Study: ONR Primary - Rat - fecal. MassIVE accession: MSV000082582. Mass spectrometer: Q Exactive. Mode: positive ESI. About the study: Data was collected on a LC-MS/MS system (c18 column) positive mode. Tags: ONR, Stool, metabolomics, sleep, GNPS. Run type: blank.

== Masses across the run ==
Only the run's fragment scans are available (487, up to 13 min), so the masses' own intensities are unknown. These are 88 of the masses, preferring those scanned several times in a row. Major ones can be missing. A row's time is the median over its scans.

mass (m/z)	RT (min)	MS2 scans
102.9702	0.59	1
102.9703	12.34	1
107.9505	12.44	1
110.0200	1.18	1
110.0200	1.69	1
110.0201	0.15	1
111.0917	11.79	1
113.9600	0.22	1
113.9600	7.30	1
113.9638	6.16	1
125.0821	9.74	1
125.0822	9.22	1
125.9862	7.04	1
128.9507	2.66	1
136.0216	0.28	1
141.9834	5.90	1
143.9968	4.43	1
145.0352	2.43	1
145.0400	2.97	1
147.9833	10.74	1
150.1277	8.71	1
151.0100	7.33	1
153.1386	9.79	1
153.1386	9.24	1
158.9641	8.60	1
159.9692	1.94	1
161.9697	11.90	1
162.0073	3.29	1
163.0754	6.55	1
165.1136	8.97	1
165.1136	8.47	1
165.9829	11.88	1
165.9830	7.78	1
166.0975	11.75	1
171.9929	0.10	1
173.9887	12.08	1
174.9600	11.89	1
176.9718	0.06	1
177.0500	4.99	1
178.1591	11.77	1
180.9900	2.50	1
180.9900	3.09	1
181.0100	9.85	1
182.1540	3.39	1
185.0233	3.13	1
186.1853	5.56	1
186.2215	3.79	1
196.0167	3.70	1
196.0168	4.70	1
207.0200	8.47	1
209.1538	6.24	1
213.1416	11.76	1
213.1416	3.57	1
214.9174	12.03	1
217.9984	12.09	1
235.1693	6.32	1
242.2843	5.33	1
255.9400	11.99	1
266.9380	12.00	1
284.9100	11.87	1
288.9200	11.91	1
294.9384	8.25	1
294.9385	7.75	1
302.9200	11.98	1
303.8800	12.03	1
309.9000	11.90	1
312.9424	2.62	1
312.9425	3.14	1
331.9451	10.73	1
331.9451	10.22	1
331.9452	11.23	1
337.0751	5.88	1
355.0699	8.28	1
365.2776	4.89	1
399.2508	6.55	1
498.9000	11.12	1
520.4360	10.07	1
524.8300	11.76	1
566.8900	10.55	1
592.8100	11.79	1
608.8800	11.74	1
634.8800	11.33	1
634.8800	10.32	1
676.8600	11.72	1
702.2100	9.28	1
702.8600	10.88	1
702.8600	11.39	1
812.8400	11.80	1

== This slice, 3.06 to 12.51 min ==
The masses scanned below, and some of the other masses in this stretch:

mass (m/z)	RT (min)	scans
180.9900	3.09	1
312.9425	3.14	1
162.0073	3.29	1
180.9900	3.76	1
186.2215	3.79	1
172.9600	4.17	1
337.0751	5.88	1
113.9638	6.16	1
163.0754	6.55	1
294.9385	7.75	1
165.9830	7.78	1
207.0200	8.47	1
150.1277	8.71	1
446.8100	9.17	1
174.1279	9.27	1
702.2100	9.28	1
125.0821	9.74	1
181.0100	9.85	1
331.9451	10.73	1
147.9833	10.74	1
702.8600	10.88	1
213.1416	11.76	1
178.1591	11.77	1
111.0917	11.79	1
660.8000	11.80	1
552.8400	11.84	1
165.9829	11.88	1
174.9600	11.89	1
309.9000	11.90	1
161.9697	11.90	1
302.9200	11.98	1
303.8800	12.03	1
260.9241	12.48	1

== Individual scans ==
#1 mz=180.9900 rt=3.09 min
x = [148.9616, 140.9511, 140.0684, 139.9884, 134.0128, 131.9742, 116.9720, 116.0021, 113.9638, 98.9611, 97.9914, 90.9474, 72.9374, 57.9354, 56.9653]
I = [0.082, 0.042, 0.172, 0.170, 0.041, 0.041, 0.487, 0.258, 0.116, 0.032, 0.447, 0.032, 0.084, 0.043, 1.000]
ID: Reads as inorganic or metal-containing ion. (p = 0.80)

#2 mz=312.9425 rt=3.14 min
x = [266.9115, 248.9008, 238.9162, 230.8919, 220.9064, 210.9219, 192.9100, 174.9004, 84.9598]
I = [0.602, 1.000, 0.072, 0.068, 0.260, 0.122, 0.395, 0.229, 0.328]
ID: Reads as inorganic or metal-containing ion. (p = 0.80)

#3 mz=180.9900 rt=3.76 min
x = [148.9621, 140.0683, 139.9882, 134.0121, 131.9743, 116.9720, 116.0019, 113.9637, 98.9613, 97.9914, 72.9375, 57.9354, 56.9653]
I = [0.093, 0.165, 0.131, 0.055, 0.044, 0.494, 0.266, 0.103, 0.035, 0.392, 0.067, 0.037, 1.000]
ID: Reads as inorganic or metal-containing ion. (p = 0.80)

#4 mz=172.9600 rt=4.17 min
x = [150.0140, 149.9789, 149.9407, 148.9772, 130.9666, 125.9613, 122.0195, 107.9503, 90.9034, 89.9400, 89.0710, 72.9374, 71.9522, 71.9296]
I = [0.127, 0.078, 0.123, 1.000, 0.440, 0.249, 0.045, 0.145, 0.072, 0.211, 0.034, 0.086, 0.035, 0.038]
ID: Reads as inorganic or metal-containing ion. (p = 0.80)

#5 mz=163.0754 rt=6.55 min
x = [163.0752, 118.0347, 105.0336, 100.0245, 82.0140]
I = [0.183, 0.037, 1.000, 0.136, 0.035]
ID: Likely formula C10H10O2 ([M+H]+, ion C10H11O2+). (p = 0.86).
Peak formulas, by exact mass: 105.0336 C7H5O+ loss of C3H6O; 163.0752 C10H11O2+ precursor
Possible structures for C10H10O2 [M+H]+ (probability): Allyl benzoate, C=CCOC(=O)c1ccccc1, p=35%; 1-(7-methoxycyclohepta-1,3,4,6-tetraen-1-yl)ethanone, COC1=CC=C=CC=C1C(C)=O, p=11%; Benzoylacetone, CC(=O)CC(=O)c1ccccc1, p=9%; something else, p=45%

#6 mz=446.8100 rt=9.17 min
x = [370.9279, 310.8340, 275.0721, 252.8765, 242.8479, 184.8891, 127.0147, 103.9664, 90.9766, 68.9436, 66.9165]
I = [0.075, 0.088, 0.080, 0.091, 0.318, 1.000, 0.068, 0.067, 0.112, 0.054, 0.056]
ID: Reads as inorganic or metal-containing ion. (p = 0.80)

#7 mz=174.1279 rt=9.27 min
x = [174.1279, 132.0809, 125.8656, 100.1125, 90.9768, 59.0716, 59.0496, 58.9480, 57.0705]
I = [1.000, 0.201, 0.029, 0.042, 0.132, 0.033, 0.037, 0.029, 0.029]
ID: Ion formula C12H16N+; adduct and structure open.

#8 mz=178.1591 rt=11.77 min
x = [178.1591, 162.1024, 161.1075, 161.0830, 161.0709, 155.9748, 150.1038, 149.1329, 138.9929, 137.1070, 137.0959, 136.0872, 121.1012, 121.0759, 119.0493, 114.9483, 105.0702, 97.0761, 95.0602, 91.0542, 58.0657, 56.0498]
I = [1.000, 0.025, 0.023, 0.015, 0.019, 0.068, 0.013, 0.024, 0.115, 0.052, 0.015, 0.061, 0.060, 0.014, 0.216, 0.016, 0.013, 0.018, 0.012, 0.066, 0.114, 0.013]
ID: Tentative composition C12H20N+. Another ion of the same compound would help confirm this.

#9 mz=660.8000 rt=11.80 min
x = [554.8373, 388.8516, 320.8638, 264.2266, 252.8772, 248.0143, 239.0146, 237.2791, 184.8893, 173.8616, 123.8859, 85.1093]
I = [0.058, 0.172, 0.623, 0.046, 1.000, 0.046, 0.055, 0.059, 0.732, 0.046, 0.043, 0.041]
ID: Reads as inorganic or metal-containing ion. (p = 0.80)

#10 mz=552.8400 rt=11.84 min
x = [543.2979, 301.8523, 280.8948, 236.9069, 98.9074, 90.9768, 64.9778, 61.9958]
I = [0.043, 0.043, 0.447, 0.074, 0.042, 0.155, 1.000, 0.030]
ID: Reads as inorganic or metal-containing ion. (p = 0.80)

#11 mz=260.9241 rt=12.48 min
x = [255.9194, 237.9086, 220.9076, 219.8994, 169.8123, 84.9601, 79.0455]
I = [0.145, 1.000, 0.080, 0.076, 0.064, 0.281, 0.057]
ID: Reads as inorganic or metal-containing ion. (p = 0.80)

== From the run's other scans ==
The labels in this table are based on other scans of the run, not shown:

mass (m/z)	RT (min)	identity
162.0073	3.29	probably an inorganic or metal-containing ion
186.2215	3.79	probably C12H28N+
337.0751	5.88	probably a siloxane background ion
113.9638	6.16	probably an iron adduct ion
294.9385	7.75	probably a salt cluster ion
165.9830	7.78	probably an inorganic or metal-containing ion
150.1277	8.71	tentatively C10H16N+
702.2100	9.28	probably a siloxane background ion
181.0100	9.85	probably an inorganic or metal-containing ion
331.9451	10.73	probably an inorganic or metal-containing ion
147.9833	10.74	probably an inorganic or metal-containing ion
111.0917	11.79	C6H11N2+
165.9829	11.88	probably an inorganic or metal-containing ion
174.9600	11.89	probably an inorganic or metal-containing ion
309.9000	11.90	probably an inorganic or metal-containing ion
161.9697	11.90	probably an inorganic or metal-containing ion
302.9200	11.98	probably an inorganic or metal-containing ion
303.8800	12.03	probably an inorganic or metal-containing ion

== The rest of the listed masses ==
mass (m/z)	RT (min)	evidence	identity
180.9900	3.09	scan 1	probably an inorganic or metal-containing ion
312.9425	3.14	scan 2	probably an inorganic or metal-containing ion
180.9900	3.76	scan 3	probably an inorganic or metal-containing ion
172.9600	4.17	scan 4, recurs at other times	probably an inorganic or metal-containing ion (perhaps background, or a peak's tail)
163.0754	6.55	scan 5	probably C10H10O2 [M+H]+
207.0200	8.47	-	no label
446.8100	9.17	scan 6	probably an inorganic or metal-containing ion
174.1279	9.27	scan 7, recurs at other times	probably C12H16N+ (perhaps background, or a peak's tail)
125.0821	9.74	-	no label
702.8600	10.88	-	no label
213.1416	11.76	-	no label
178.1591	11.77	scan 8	tentatively C12H20N+
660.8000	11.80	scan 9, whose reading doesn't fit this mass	no label
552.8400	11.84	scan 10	probably an inorganic or metal-containing ion
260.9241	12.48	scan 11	probably an inorganic or metal-containing ion